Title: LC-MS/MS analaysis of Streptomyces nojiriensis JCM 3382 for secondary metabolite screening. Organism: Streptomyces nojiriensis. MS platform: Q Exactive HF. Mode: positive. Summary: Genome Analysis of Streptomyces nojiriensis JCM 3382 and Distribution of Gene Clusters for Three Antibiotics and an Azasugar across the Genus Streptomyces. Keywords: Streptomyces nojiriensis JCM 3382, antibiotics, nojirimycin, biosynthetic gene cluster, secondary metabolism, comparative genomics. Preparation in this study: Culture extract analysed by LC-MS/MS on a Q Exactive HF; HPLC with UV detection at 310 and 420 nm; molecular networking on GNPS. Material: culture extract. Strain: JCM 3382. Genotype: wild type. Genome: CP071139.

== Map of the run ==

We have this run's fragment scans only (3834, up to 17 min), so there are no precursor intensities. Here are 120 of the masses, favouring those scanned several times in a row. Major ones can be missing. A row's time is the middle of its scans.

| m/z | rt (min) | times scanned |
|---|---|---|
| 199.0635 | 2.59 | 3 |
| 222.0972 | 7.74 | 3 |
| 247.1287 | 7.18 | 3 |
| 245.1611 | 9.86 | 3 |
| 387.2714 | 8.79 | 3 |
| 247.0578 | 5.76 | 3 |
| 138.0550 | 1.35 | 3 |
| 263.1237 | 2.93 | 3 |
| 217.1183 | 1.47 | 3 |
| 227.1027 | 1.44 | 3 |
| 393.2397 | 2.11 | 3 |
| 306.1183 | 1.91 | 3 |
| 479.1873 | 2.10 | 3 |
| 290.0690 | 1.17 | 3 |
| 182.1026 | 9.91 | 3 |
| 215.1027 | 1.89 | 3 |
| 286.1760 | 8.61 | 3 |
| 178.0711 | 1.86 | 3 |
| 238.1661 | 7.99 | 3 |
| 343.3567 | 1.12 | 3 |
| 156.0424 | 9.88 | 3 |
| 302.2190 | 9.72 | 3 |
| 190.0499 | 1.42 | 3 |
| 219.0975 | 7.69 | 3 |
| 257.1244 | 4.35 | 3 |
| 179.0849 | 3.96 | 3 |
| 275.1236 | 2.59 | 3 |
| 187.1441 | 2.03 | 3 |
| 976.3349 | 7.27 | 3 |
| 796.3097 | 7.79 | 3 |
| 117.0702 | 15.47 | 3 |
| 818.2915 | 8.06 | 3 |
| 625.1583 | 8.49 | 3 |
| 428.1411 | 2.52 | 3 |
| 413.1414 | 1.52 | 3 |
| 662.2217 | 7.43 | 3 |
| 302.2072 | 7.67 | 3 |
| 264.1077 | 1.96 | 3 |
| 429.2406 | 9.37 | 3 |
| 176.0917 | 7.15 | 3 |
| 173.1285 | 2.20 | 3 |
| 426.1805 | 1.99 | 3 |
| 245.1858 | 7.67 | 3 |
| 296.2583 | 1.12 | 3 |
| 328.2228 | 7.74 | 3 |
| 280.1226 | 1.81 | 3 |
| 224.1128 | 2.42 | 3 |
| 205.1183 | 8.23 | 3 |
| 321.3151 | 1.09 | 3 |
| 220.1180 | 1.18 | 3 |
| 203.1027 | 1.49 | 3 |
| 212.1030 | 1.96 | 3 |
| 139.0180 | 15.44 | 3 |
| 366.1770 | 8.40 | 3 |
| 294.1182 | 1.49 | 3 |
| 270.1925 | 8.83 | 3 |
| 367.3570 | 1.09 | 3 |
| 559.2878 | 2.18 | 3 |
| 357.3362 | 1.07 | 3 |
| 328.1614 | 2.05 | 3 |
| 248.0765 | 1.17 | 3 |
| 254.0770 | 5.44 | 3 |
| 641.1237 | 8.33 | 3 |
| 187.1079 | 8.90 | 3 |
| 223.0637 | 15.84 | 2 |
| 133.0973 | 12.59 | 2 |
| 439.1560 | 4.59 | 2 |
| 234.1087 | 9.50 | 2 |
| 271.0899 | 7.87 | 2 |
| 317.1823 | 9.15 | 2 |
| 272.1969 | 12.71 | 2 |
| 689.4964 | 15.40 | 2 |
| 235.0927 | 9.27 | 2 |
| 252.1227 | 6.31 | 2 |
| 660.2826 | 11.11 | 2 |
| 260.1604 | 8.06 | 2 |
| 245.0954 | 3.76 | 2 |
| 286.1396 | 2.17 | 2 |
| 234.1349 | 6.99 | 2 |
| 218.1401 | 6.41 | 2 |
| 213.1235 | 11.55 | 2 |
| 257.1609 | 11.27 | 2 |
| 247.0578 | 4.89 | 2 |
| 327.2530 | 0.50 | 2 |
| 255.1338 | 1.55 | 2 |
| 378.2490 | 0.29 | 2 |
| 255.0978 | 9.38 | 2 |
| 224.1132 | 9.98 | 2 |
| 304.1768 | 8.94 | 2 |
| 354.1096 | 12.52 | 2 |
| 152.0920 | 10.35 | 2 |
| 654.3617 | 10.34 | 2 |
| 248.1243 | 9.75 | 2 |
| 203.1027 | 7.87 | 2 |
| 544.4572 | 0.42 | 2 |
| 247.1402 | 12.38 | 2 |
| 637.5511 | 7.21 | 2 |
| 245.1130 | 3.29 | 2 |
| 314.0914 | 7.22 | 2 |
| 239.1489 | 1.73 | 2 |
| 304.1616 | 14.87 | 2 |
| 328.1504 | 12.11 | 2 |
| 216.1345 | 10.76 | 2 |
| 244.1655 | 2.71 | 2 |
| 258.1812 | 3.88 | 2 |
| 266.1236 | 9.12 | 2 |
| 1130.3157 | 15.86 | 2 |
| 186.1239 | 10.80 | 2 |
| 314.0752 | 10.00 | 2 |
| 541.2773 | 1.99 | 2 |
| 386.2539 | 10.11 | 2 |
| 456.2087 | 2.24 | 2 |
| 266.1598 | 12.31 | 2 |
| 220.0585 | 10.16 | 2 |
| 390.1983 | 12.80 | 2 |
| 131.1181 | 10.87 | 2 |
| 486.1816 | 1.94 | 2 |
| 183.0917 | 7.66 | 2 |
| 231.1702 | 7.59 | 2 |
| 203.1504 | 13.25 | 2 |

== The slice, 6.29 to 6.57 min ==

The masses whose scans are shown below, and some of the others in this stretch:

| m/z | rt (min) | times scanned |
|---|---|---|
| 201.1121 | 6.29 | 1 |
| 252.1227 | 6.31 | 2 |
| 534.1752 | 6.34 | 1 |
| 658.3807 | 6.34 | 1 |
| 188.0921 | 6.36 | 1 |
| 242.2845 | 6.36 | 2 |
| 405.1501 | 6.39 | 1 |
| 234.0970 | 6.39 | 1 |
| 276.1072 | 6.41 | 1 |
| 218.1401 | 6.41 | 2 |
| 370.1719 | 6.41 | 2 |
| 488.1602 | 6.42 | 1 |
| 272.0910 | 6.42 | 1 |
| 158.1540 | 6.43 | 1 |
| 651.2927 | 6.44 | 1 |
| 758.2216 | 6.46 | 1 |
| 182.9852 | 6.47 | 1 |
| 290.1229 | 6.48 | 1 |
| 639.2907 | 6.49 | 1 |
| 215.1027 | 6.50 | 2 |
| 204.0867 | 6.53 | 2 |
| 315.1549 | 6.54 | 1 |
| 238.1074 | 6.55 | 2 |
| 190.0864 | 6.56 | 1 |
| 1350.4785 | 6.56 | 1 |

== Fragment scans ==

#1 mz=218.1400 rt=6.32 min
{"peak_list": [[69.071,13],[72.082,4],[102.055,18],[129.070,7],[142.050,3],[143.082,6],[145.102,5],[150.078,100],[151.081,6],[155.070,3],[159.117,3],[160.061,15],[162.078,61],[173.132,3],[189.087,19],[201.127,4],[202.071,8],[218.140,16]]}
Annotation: Ion formula probably C11H16N5+. This spectrum alone may not be enough to confirm it. Estimated probability 0.84.
Annotated peaks:
  218.140 = C11H16N5+ precursor
  162.078 = C7H8N5+ (loss of C4H8)
  150.078 = C6H8N5+ (loss of C5H8)
  69.071 = C5H9+
Structure candidates for C11H15N5 [M+H]+, most likely first:
  9-methyl-N-(3-methylbut-2-enyl)purin-6-amine, CC(C)=CCNc1ncnc2c1ncn2C (0.27)
  CC(C)=CCNc1ncnc2c1cnn2C (0.13)
  N-methyl-N-(3-methylbut-2-enyl)-7H-purin-6-amine, CC(C)=CCN(C)c1ncnc2nc[nH]c12 (0.03)
  none of these (0.57)

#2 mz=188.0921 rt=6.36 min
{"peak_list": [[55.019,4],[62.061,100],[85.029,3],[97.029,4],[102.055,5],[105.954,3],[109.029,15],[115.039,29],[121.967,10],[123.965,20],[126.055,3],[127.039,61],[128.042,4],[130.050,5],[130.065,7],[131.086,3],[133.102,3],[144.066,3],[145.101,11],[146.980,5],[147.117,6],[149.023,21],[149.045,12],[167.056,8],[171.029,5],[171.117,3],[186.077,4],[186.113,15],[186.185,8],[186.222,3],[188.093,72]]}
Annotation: The ion is C8H14NO4+. May be an in-source fragment. Estimated probability 0.94.
Annotated peaks:
  188.093 = C8H14NO4+ precursor
  130.050 = C5H8NO3+ (loss of C3H6O)
  127.039 = C6H7O3+ (loss of C2H7NO)
  115.039 = C5H7O3+ (loss of C3H7NO)
  109.029 = C6H5O2+
  102.055 = C4H8NO2+ (loss of C4H6O2)
  62.061 = C2H8NO+

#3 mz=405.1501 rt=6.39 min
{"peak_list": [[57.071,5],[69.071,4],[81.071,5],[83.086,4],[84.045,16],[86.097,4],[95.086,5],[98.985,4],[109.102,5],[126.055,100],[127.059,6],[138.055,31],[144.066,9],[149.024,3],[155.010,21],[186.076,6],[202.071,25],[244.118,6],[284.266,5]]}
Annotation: Ion formula probably C16H25N2O10+. Estimated probability 0.59.
Annotated peaks:
  244.118 = C11H18NO5+
  202.071 = C8H12NO5+
  186.076 = C8H12NO4+
  144.066 = C6H10NO3+
  138.055 = C7H8NO2+
  126.055 = C6H8NO2+
  109.102 = C8H13+
  95.086 = C7H11+
  84.045 = C4H6NO+
  83.086 = C6H11+
  81.071 = C6H9+
  57.071 = C4H9+
Structure candidates, most likely first:
  CC(=O)NC1=CC(OC2OC(CO)C(O)C(O)C2NC(C)=O)C(CO)OC1=O as [M+H]+ (0.09)
  CC(=O)NC1=C(O)C(OC2OC(CO)C(O)=C(O)C2NC(C)=O)C(CO)OC1 as [M+H]+ (0.05)
  N,N'-diacetylchitobiono-1,5-lactone, CC(=O)NC1C(=O)OC(CO)C(OC2OC(CO)C(O)C(O)C2NC(C)=O)C1O as [M+H-H2O]+ (0.03)
  none of these (0.83)

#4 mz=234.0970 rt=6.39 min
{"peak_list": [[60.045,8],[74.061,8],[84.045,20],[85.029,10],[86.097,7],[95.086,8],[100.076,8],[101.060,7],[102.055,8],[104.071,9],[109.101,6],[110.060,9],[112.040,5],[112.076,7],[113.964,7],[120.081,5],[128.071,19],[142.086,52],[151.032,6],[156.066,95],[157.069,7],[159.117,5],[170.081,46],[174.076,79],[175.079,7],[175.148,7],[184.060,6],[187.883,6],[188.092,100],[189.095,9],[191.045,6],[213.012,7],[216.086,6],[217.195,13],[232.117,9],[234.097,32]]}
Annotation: Likely formula C9H15NO6 ([M+H]+, ion C9H16NO6+). Estimated probability 0.96. Likely class: Carboxylic acids and derivatives.
Annotated peaks:
  234.097 = C9H16NO6+ precursor
  216.086 = C9H14NO5+ (loss of H2O)
  188.092 = C8H14NO4+ (loss of CH2O2)
  184.060 = C8H10NO4+
  174.076 = C7H12NO4+ (loss of C2H4O2)
  170.081 = C8H12NO3+ (loss of CH2O2 + H2O)
  156.066 = C7H10NO3+ (loss of C2H6O3)
  142.086 = C7H12NO2+ (loss of C2H4O4)
  128.071 = C6H10NO2+
  120.081 = C8H10N+
  112.076 = C6H10NO+
  112.040 = C5H6NO2+
  110.060 = C6H8NO+
  109.101 = C8H13+
  104.071 = C4H10NO2+
  102.055 = C4H8NO2+
  101.060 = C5H9O2+
  100.076 = C5H10NO+
  95.086 = C7H11+
  86.097 = C5H12N+
  85.029 = C4H5O2+
  84.045 = C4H6NO+
  74.061 = C3H8NO+
  60.045 = C2H6NO+
Structure candidates for C9H15NO6 [M+H]+, most likely first:
  COC(=O)C(C)NC(CCC(=O)O)C(=O)O (in silico) (0.19)
  none of these (0.81)

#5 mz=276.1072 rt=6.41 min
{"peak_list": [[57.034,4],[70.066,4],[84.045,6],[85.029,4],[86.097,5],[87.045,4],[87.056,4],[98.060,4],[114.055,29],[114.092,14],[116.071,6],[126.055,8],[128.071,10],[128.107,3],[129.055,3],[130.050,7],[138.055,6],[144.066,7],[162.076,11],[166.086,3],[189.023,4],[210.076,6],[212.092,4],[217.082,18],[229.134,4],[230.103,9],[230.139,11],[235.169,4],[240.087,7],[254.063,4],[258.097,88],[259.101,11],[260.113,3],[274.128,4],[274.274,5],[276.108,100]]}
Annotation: Likely formula C11H17NO7 ([M+H]+, ion C11H18NO7+). Estimated probability 0.78.
Annotated peaks:
  276.108 = C11H18NO7+ precursor
  258.097 = C11H16NO6+ (loss of H2O)
  240.087 = C11H14NO5+ (loss of 2 H2O)
  230.103 = C10H16NO5+ (loss of CH2O2)
  212.092 = C10H14NO4+ (loss of CH2O2 + H2O)
  210.076 = C10H12NO4+
  162.076 = C6H12NO4+
  144.066 = C6H10NO3+
  138.055 = C7H8NO2+
  130.050 = C5H8NO3+
  128.071 = C6H10NO2+
  126.055 = C6H8NO2+
  116.071 = C5H10NO2+
  114.092 = C6H12NO+
  114.055 = C5H8NO2+
  98.060 = C5H8NO+
  87.045 = C4H7O2+
  86.097 = C5H12N+
  85.029 = C4H5O2+
  84.045 = C4H6NO+
  70.066 = C4H8N+

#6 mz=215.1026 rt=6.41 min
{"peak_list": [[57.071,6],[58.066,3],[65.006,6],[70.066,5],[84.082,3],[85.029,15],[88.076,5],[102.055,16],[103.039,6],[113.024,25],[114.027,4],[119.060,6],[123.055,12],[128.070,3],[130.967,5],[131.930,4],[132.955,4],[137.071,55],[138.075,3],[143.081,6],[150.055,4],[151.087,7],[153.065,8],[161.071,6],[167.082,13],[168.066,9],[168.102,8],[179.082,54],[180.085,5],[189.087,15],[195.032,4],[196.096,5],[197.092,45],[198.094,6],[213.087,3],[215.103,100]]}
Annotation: Likely formula C9H14N2O4 ([M+H]+, ion C9H15N2O4+). Estimated probability 0.96.
Annotated peaks:
  215.103 = C9H15N2O4+ precursor
  197.092 = C9H13N2O3+ (loss of H2O)
  189.087 = C7H13N2O4+ (loss of C2H2)
  179.082 = C9H11N2O2+ (loss of 2 H2O)
  168.066 = C8H10NO3+ (loss of CH5NO)
  167.082 = C8H11N2O2+ (loss of CH4O2)
  161.071 = C9H9N2O+ (loss of 3 H2O)
  153.065 = C7H9N2O2+ (loss of C2H6O2)
  151.087 = C8H11N2O+ (loss of CH2O2 + H2O)
  150.055 = C8H8NO2+
  143.081 = C6H11N2O2+ (loss of C3H4O2)
  137.071 = C7H9N2O+ (loss of C2H6O3)
  128.070 = C6H10NO2+ (loss of C3H5NO2)
  123.055 = C6H7N2O+ (loss of C3H8O3)
  119.060 = C7H7N2+
  113.024 = C5H5O3+
  103.039 = C4H7O3+
  102.055 = C4H8NO2+
  88.076 = C4H10NO+
  85.029 = C4H5O2+
  84.082 = C5H10N+
  70.066 = C4H8N+
  58.066 = C3H8N+
  57.071 = C4H9+

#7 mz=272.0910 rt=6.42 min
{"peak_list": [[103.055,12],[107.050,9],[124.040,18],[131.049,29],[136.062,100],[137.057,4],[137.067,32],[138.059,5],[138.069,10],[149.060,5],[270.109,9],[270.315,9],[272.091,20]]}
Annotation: Small ions: 136.062 C5H6N5+, 124.040 C6H6NO2+, 107.050 C7H7O+, 103.055 C8H7+. Often a marker: 136.062 (protonated adenine); isomers are possible. Formula: undetermined. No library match.

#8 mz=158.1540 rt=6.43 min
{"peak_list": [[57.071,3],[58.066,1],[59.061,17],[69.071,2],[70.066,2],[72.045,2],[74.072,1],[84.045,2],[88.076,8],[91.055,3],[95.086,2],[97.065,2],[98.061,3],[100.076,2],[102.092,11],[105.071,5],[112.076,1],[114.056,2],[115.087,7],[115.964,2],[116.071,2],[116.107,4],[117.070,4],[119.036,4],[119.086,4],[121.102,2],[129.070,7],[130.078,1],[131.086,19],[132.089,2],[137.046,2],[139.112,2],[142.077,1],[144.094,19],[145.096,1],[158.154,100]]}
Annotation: Ion formula probably C9H20NO+.

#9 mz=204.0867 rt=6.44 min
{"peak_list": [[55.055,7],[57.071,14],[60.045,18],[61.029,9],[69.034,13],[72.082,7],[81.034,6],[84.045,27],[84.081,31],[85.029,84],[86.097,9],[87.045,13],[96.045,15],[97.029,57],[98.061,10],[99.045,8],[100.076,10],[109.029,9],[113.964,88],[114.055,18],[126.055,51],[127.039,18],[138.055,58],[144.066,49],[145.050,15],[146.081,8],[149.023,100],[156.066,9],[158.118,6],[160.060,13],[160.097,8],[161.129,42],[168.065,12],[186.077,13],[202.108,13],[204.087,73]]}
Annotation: The ion is C8H14NO5+. Estimated probability 0.99.
Annotated peaks:
  204.087 = C8H14NO5+ precursor
  186.077 = C8H12NO4+ (loss of H2O)
  168.065 = C8H10NO3+ (loss of 2 H2O)
  160.097 = C7H14NO3+ (loss of CO2)
  160.060 = C6H10NO4+ (loss of C2H4O)
  156.066 = C7H10NO3+ (loss of CH4O2)
  146.081 = C6H12NO3+ (loss of C2H2O2)
  145.050 = C6H9O4+ (loss of C2H5NO)
  144.066 = C6H10NO3+ (loss of C2H4O2)
  138.055 = C7H8NO2+
  127.039 = C6H7O3+ (loss of C2H7NO2)
  126.055 = C6H8NO2+ (loss of C2H6O3)
  114.055 = C5H8NO2+ (loss of C3H6O3)
  109.029 = C6H5O2+
  100.076 = C5H10NO+
  99.045 = C5H7O2+
  98.061 = C5H8NO+
  97.029 = C5H5O2+
  96.045 = C5H6NO+
  87.045 = C4H7O2+
  86.097 = C5H12N+
  85.029 = C4H5O2+
  84.081 = C5H10N+
  84.045 = C4H6NO+
  81.034 = C5H5O+
  72.082 = C4H10N+
  69.034 = C4H5O+
  61.029 = C2H5O2+
  60.045 = C2H6NO+
  57.071 = C4H9+
  55.055 = C4H7+

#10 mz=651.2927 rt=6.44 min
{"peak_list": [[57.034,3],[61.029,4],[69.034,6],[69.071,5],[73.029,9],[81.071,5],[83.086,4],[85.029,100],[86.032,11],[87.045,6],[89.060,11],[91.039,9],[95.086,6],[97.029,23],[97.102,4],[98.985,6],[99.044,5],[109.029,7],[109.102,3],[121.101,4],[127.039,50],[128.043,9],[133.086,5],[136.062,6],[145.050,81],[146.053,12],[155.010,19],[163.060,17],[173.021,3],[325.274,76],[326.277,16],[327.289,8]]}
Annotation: Small ions: 163.060 C6H11O5+, 145.050 C6H9O4+, 136.062 C5H6N5+, 127.039 C6H7O3+, 109.029 C6H5O2+, 97.029 C5H5O2+, 95.086 C7H11+, 91.039 C3H7O3+, 89.060 C4H9O2+, 87.045 C4H7O2+, 85.029 C4H5O2+. Often a marker: 163.060 (hexose oxonium); isomers are possible. Formula: undetermined. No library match.

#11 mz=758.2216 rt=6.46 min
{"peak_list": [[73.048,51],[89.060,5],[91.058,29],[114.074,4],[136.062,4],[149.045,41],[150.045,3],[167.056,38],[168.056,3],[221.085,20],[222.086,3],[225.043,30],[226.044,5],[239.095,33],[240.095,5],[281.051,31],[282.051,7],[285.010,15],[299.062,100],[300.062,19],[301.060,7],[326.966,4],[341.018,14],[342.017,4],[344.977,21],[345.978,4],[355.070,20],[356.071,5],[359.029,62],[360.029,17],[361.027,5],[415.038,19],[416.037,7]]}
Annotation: Small ions: 149.045 C5H9O5+, 89.060 C4H9O2+. Formula: undetermined. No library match.

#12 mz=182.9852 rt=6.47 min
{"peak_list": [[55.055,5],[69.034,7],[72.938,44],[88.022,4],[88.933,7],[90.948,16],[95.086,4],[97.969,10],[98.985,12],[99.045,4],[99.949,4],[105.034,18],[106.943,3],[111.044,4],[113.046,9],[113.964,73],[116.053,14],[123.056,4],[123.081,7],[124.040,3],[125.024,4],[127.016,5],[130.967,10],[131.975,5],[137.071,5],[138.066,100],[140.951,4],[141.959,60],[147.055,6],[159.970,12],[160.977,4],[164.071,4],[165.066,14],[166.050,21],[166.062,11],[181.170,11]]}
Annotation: Reads as inorganic or metal-containing ion. This scan alone may not settle the call. Estimated probability 0.78.

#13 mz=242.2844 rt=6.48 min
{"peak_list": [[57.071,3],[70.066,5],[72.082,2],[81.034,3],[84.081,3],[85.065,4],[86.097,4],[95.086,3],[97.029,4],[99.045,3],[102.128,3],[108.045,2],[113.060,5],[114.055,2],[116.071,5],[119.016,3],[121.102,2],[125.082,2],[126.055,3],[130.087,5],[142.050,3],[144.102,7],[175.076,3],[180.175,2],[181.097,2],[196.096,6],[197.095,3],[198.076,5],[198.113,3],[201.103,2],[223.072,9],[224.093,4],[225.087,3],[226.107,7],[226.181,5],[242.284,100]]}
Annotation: Small ions: 102.128 C6H16N+, 86.097 C5H12N+. Often a marker: 86.097 (leucine or isoleucine immonium); isomers are possible. Formula: undetermined. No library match.

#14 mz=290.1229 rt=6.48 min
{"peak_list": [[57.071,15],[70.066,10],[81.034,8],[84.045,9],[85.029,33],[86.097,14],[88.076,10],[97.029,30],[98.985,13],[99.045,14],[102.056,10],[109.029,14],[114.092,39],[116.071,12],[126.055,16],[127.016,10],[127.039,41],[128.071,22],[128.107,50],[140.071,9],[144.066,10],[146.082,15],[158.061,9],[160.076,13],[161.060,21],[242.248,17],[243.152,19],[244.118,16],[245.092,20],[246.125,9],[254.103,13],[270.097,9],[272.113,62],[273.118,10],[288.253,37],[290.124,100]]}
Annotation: Likely formula C12H19NO7 ([M+H]+, ion C12H20NO7+). Estimated probability 0.80.
Annotated peaks:
  290.124 = C12H20NO7+ precursor
  272.113 = C12H18NO6+ (loss of H2O)
  254.103 = C12H16NO5+ (loss of 2 H2O)
  244.118 = C11H18NO5+ (loss of CH2O2)
  161.060 = C10H9O2+
  160.076 = C10H10NO+
  158.061 = C10H8NO+
  146.082 = C6H12NO3+
  144.066 = C6H10NO3+
  140.071 = C7H10NO2+
  128.107 = C7H14NO+
  128.071 = C6H10NO2+
  127.039 = C6H7O3+
  126.055 = C6H8NO2+
  116.071 = C5H10NO2+
  114.092 = C6H12NO+
  109.029 = C6H5O2+
  102.056 = C4H8NO2+
  99.045 = C5H7O2+
  97.029 = C5H5O2+
  88.076 = C4H10NO+
  86.097 = C5H12N+
  85.029 = C4H5O2+
  84.045 = C4H6NO+
  81.034 = C5H5O+
  70.066 = C4H8N+
  57.071 = C4H9+

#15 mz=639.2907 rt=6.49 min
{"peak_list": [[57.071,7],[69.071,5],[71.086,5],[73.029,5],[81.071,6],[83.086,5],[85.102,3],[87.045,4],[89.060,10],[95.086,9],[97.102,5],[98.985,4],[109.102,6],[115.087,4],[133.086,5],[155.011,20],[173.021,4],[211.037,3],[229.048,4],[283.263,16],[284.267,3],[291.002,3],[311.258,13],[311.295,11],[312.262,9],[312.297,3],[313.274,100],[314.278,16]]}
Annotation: Small ions: 109.102 C8H13+, 95.086 C7H11+, 89.060 C4H9O2+. Formula: undetermined. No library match.

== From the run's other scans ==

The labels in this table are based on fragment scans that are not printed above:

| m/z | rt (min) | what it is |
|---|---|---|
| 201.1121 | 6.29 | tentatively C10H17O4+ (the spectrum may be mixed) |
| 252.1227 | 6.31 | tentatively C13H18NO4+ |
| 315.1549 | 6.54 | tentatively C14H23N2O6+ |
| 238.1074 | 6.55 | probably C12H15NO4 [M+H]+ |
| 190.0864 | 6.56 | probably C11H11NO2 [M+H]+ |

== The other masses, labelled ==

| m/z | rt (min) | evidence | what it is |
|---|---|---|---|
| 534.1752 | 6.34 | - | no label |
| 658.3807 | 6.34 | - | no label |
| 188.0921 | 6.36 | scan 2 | probably C8H14NO4+ |
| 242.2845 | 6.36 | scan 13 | no label |
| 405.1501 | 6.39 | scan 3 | tentatively C16H25N2O10+ |
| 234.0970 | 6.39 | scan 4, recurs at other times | probably C9H15NO6 [M+H]+ (perhaps background, or a peak's tail) |
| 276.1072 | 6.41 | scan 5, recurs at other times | probably C11H17NO7 [M+H]+ (perhaps background, or a peak's tail) |
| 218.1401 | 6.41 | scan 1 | tentatively C11H16N5+ |
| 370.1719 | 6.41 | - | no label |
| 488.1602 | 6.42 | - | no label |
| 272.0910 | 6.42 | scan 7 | no label |
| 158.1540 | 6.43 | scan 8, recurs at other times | tentatively C9H20NO+ (perhaps background, or a peak's tail) |
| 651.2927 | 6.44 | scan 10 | no label |
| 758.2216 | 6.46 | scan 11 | no label |
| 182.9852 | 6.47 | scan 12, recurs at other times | probably an inorganic or metal-containing ion (perhaps background, or a peak's tail) |
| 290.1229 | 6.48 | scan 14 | probably C12H19NO7 [M+H]+ |
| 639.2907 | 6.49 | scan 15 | no label |
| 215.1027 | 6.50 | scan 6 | probably C9H14N2O4 [M+H]+ |
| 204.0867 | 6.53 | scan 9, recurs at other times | C8H14NO5+ (perhaps background, or a peak's tail) |
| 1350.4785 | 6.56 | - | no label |